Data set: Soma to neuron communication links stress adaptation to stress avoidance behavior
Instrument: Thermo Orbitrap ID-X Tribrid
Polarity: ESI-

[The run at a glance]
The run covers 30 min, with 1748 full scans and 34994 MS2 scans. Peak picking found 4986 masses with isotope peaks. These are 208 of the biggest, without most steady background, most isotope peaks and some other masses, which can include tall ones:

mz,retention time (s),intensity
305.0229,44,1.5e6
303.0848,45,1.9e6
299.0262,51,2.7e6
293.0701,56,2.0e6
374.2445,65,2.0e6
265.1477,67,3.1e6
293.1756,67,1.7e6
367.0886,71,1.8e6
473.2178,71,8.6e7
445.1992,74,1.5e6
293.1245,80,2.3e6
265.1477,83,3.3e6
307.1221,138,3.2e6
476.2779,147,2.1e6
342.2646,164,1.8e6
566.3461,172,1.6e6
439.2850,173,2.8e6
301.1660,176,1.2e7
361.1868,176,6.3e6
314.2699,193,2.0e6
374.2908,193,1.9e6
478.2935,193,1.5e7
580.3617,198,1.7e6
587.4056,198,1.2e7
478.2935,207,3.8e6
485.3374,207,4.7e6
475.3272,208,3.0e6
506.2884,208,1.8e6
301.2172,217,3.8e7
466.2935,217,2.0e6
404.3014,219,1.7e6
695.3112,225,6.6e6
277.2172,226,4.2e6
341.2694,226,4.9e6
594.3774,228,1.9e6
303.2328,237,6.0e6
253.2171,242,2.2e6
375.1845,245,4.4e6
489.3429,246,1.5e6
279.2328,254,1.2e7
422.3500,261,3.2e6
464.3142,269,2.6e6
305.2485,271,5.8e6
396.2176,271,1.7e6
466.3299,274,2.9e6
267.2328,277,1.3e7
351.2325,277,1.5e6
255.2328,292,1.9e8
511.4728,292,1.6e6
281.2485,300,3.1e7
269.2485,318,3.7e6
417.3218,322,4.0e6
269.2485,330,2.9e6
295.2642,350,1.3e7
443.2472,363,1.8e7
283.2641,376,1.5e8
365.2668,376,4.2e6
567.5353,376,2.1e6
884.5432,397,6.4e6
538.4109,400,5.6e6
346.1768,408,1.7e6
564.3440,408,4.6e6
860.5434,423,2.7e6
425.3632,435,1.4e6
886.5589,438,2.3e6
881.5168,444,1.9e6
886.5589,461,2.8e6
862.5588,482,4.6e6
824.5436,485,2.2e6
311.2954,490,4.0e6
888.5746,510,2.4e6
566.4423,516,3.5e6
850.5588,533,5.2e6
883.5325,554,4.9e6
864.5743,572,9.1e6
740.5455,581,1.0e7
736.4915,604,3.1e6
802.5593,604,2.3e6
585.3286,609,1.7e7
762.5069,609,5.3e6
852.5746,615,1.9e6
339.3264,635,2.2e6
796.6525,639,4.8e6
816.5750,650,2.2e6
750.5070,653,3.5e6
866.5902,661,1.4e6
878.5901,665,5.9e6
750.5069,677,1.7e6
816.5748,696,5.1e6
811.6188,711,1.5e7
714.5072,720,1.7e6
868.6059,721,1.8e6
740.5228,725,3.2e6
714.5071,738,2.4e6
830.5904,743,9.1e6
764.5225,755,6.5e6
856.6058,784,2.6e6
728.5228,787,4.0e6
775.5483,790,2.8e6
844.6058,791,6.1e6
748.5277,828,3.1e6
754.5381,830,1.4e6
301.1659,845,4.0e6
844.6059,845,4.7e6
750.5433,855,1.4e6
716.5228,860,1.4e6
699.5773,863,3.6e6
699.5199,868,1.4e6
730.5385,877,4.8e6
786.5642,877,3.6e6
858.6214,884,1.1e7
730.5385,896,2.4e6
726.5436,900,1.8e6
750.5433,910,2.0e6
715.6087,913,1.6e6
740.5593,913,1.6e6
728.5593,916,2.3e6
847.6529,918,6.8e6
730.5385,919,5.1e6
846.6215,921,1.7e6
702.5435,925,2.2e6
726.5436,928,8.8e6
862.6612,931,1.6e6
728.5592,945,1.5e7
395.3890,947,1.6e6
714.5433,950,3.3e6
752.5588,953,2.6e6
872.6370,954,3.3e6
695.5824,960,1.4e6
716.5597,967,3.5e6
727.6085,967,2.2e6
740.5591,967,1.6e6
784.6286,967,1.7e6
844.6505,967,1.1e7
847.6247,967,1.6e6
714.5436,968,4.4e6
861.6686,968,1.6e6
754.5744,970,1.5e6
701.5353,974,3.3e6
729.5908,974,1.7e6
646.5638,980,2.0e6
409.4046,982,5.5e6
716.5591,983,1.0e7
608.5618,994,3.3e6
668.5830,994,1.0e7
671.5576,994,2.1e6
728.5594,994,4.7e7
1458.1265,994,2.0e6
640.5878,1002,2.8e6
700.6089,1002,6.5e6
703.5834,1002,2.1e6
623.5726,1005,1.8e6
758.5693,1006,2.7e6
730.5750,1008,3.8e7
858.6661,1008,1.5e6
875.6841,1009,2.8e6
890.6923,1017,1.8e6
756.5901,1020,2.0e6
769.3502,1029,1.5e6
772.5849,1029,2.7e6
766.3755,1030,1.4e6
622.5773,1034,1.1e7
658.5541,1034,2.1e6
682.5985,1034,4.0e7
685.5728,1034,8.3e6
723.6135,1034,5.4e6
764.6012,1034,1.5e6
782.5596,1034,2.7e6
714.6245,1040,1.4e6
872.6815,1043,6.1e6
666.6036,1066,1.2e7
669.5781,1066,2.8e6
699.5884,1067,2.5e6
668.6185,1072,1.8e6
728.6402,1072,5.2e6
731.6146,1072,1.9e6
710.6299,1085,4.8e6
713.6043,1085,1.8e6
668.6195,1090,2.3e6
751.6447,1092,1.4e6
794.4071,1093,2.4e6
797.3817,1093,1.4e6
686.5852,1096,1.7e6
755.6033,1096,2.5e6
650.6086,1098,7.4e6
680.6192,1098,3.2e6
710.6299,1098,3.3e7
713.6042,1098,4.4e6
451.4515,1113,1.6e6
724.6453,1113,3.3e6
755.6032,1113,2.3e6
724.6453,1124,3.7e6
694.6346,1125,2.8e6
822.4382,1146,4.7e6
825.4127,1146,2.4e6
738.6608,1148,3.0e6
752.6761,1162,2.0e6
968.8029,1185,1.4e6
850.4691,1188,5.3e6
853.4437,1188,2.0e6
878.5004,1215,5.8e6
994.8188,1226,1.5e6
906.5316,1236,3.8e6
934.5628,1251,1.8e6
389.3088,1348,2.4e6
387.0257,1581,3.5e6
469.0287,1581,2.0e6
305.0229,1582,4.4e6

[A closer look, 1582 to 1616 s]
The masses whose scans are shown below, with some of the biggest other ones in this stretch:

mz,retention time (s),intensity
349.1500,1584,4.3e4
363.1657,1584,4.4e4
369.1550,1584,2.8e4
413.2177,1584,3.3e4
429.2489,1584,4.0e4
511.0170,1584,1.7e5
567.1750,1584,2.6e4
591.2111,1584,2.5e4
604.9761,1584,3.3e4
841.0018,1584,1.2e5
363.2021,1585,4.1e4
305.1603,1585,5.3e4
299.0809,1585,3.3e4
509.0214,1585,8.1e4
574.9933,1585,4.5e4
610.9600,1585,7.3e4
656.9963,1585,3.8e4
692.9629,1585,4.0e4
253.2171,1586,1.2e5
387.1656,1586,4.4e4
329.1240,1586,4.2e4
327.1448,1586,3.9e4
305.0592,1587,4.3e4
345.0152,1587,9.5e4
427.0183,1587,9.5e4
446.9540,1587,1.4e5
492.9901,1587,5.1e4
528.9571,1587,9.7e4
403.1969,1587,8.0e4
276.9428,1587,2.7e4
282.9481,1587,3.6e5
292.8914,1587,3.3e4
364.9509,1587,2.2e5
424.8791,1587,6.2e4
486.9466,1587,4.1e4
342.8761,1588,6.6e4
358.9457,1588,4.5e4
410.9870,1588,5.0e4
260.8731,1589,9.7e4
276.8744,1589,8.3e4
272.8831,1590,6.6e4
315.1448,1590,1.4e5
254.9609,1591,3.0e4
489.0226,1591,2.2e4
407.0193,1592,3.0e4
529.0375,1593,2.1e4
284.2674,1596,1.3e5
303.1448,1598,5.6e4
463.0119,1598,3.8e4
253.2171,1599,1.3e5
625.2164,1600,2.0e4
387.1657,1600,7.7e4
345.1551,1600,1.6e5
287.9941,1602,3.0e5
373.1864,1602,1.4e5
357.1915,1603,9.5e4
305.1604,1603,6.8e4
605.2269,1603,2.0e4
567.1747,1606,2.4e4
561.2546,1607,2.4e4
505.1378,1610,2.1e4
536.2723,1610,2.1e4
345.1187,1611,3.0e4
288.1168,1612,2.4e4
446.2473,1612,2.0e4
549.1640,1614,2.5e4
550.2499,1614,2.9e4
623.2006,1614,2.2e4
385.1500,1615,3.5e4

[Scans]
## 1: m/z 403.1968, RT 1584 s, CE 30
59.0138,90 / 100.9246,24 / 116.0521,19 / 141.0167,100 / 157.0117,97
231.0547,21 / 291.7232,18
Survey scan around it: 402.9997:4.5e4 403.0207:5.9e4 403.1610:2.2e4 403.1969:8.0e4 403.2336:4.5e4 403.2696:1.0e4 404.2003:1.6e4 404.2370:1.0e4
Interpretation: Tentative composition C19H31O9-. This ion alone may not settle the call. Some main peaks are unassigned, so the spectrum may be mixed. The spectrum may be mixed.

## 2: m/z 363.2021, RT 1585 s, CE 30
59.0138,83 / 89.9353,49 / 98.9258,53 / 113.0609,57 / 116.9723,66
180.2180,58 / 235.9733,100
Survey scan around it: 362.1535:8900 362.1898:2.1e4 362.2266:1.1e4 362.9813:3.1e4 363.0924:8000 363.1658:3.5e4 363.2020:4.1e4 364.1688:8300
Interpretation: Tentative composition C17H31O8-. This scan alone may not settle the call. Some main peaks are unassigned, so the spectrum may be mixed. The spectrum may be mixed.

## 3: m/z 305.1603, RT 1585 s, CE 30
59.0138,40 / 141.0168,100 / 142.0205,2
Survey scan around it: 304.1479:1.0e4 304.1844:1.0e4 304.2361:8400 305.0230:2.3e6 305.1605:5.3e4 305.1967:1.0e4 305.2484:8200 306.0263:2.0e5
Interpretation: Ion formula C14H25O7-; adduct and structure open. This ion alone may not settle the call. Some main peaks are unassigned, so the spectrum may be mixed. The spectrum may be mixed.

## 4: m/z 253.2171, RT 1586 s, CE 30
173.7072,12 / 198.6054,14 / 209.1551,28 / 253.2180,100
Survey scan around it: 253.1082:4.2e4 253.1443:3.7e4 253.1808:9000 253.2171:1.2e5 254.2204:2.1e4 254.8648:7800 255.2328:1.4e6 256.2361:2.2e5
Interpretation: Ion formula C16H29O2-; adduct and structure open. This scan alone may not settle the call.
Fragment ions: m/z 253.2180 precursor | m/z 209.1551 C13H21O2-

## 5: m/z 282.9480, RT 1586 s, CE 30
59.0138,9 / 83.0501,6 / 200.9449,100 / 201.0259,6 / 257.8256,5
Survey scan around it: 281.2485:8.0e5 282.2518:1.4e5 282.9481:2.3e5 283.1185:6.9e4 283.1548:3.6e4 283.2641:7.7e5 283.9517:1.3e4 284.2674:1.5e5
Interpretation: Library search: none. No confident formula. The spectrum may be mixed.

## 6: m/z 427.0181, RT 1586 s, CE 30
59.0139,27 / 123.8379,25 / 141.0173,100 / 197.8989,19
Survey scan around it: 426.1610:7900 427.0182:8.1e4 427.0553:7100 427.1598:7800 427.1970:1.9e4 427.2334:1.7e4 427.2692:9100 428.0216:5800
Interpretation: Probably not a sample metabolite as such: salt cluster ion, C10H16O11Na5-. This scan alone may not settle the call.

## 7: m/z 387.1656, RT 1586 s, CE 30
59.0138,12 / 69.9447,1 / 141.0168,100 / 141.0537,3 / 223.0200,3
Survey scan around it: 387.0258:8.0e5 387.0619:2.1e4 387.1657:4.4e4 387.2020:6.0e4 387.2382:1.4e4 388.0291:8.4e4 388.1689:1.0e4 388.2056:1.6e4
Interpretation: Tentative composition C18H27O9-. This ion alone may not settle the call. Some main peaks are unassigned, so the spectrum may be mixed. The spectrum may be mixed.

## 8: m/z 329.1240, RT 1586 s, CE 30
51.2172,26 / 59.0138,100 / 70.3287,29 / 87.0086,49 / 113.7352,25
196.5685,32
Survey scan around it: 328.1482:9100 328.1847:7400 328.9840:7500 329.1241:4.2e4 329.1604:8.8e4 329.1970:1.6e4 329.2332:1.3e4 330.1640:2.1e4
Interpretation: Tentative composition C15H21O8-. The spectrum may be mixed.
Fragment ions: m/z 87.0086 C3H3O3- | m/z 59.0138 C2H3O2-

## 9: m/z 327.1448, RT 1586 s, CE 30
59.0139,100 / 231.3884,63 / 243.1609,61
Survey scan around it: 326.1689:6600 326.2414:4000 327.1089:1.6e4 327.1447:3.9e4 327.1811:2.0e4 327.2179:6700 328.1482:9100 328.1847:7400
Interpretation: Tentative composition C16H23O7-. This scan alone may not settle the call. The spectrum may be mixed.
Fragment ions: m/z 243.1609 C13H23O4- | m/z 59.0139 C2H3O2-

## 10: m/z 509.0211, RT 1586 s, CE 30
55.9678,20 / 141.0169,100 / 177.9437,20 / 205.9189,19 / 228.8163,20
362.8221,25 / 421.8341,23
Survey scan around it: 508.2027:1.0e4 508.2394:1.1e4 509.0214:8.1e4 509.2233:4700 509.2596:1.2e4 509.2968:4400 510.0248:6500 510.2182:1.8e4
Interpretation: Likely inorganic or metal-containing ion.

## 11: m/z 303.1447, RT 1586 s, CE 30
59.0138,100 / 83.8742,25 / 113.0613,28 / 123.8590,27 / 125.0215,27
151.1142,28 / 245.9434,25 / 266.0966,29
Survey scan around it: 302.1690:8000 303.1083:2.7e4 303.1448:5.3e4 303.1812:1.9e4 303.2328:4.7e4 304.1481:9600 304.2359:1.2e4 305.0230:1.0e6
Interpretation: Tentative composition C14H23O7-. This scan alone may not settle the call. The spectrum may be mixed.

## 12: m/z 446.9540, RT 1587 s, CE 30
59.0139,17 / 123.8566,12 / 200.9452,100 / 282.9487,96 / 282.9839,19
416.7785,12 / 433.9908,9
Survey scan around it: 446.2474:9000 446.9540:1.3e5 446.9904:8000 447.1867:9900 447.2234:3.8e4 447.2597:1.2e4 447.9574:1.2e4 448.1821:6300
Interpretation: Likely inorganic or metal-containing ion.

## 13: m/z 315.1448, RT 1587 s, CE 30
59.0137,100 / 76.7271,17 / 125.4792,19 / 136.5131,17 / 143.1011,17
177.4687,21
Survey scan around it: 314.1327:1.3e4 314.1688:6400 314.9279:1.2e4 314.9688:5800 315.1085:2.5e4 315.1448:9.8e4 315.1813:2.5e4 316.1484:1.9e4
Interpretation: Tentative composition C15H23O7-. This scan alone may not settle the call.
Fragment ions: m/z 59.0137 C2H3O2-

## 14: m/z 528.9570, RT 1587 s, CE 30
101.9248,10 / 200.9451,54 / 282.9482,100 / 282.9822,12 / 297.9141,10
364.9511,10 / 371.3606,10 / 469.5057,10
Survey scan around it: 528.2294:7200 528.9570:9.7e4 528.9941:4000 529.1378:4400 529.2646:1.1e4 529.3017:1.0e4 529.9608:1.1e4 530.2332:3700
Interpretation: Likely inorganic or metal-containing ion.

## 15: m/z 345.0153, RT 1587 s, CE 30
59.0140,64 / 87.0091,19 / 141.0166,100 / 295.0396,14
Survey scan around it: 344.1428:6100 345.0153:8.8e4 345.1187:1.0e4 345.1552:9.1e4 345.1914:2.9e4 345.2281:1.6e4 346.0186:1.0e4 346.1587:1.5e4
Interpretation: Probably not a sample metabolite as such: salt cluster ion, C8H13O9Na4-. The spectrum may be mixed.

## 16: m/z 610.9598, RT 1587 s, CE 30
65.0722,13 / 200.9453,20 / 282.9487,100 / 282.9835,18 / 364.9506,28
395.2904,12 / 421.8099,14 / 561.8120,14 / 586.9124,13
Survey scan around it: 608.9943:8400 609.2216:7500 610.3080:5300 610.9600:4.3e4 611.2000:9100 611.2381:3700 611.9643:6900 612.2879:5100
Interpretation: Likely inorganic or metal-containing ion.

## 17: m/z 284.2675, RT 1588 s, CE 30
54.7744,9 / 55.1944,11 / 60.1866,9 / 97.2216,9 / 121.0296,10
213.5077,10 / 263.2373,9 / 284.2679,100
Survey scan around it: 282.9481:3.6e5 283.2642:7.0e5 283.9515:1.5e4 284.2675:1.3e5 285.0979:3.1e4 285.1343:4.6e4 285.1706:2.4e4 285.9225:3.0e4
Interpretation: Tentative composition C18H35O2-. What was isolated is the M+1 isotope of that ion.

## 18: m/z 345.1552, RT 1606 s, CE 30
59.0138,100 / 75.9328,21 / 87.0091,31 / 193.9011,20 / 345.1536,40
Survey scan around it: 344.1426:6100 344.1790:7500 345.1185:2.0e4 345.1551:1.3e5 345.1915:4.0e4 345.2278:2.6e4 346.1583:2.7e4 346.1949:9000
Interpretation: Tentative composition C16H25O8-.
Fragment ions: m/z 345.1536 precursor | m/z 87.0091 C3H3O3- | m/z 59.0138 C2H3O2-

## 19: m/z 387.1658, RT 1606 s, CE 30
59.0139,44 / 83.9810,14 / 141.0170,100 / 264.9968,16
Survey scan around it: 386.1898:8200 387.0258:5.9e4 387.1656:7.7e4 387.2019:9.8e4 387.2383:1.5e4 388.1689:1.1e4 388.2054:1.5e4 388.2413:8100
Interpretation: Tentative composition C18H27O9-. This scan alone may not settle the call. Some main peaks are unassigned, so the spectrum may be mixed. The spectrum may be mixed.

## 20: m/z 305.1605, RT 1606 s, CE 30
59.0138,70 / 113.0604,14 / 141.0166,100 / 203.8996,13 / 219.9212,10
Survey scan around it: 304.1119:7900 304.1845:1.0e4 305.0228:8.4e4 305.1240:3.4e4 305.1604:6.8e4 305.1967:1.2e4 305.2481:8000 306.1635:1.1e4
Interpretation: Tentative composition C14H25O7-. This ion alone may not settle the call. Some main peaks are unassigned, so the spectrum may be mixed. The spectrum may be mixed.

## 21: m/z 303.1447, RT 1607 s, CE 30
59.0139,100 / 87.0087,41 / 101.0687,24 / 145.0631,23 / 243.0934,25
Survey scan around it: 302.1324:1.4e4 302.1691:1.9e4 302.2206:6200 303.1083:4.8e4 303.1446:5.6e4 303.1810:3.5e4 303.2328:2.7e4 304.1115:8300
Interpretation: Tentative composition C14H23O7-. The spectrum may be mixed.
Fragment ions: m/z 87.0087 C3H3O3- | m/z 59.0139 C2H3O2-

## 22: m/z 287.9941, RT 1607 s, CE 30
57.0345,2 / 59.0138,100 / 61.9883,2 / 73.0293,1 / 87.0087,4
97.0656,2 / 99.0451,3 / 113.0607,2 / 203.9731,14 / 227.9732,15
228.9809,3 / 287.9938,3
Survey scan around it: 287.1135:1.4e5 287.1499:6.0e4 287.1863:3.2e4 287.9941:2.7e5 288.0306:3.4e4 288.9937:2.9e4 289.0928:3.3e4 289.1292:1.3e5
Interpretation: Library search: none. Tentative formulas, best first: C10H8Cl2N3O3-, score 0.42; C8H8N3O5P2-, score 0.38. Losses from the precursor: C2H4O2 to 227.9732.

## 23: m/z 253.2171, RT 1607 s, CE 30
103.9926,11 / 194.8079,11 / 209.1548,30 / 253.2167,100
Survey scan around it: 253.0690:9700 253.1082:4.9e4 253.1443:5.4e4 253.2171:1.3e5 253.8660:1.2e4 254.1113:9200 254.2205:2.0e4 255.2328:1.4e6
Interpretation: Ion C16H29O2-, likely [M-H]- of C16H30O2; structure open. The spectrum may be mixed.
Fragment ions: m/z 253.2167 precursor | m/z 209.1548 C13H21O2-

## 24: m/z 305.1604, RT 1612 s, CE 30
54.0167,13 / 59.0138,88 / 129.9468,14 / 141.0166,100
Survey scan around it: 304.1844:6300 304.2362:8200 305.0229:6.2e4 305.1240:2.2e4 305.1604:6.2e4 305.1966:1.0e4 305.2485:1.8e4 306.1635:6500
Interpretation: Tentative composition C14H25O7-. This ion alone may not settle the call. Some main peaks are unassigned, so the spectrum may be mixed. The spectrum may be mixed.

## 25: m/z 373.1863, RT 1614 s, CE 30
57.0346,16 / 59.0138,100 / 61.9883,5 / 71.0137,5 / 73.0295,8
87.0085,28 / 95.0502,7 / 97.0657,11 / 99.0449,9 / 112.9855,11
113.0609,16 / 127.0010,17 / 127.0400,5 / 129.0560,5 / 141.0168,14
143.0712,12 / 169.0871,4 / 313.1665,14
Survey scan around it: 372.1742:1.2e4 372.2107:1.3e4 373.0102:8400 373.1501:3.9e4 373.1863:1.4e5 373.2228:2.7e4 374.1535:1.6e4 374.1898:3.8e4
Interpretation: Ion formula C18H29O8-; adduct and structure open.
Fragment ions: m/z 313.1665 C16H25O6- | m/z 169.0871 C9H13O3- | m/z 143.0712 C7H11O3- | m/z 129.0560 C6H9O3- | m/z 127.0400 C6H7O3- | m/z 113.0609 C6H9O2- | m/z 99.0449 C5H7O2- | m/z 97.0657 C6H9O- | m/z 95.0502 C6H7O- | m/z 87.0085 C3H3O3- | m/z 73.0295 C3H5O2- | m/z 71.0137 C3H3O2- | m/z 59.0138 C2H3O2- | m/z 57.0346 C3H5O-

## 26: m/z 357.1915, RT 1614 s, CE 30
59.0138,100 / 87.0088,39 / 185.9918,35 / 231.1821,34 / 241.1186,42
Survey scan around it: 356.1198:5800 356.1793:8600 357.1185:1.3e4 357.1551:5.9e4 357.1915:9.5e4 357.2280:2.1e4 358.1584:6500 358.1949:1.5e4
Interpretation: Ion formula C18H29O7-; adduct and structure open.
Fragment ions: m/z 87.0088 C3H3O3- | m/z 59.0138 C2H3O2-

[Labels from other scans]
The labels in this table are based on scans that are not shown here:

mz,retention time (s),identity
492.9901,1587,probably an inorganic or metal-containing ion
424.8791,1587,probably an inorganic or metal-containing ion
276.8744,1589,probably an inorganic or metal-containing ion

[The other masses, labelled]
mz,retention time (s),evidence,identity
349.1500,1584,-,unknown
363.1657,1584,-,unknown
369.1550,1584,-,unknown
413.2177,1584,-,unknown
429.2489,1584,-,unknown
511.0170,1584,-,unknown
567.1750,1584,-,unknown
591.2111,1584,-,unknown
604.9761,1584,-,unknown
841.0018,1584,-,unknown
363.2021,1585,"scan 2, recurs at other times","tentatively C17H31O8- (the spectrum may be mixed) (perhaps background, or a peak's tail)"
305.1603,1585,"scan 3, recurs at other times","probably C14H25O7- (the spectrum may be mixed) (perhaps background, or a peak's tail)"
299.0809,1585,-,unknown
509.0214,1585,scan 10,probably an inorganic or metal-containing ion
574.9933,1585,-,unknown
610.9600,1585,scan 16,probably an inorganic or metal-containing ion
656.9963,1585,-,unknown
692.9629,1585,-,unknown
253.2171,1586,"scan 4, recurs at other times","probably C16H29O2- (perhaps background, or a peak's tail)"
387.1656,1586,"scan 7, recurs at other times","tentatively C18H27O9- (the spectrum may be mixed) (perhaps background, or a peak's tail)"
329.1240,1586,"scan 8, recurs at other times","tentatively C15H21O8- (the spectrum may be mixed) (perhaps background, or a peak's tail)"
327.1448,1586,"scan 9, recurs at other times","tentatively C16H23O7- (the spectrum may be mixed) (perhaps background, or a peak's tail)"
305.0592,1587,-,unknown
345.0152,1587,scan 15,probably a salt cluster ion
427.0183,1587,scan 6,probably a salt cluster ion
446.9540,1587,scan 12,probably an inorganic or metal-containing ion
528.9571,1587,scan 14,probably an inorganic or metal-containing ion
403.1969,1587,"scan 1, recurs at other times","tentatively C19H31O9- (the spectrum may be mixed) (perhaps background, or a peak's tail)"
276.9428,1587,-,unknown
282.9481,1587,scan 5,unknown
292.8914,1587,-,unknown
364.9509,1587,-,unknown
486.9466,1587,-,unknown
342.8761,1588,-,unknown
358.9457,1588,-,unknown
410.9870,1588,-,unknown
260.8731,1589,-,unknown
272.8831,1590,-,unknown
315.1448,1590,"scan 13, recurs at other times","tentatively C15H23O7- (perhaps background, or a peak's tail)"
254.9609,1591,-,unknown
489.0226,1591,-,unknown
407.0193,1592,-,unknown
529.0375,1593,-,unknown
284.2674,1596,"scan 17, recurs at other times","perhaps an isotope peak of C18H35O2- (perhaps background, or a peak's tail)"
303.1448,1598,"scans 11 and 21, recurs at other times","tentatively C14H23O7- (the spectrum may be mixed) (perhaps background, or a peak's tail)"
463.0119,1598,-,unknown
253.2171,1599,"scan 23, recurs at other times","probably C16H30O2 [M-H]- (the spectrum may be mixed) (perhaps background, or a peak's tail)"
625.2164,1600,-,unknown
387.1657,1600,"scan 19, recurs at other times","tentatively C18H27O9- (the spectrum may be mixed) (perhaps background, or a peak's tail)"
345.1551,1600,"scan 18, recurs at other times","tentatively C16H25O8- (perhaps background, or a peak's tail)"
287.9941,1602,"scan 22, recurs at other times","unknown (perhaps background, or a peak's tail)"
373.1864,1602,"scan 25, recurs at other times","C18H29O8- (perhaps background, or a peak's tail)"
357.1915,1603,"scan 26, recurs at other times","C18H29O7- (perhaps background, or a peak's tail)"
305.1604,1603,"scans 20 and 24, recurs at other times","tentatively C14H25O7- (the spectrum may be mixed) (perhaps background, or a peak's tail)"
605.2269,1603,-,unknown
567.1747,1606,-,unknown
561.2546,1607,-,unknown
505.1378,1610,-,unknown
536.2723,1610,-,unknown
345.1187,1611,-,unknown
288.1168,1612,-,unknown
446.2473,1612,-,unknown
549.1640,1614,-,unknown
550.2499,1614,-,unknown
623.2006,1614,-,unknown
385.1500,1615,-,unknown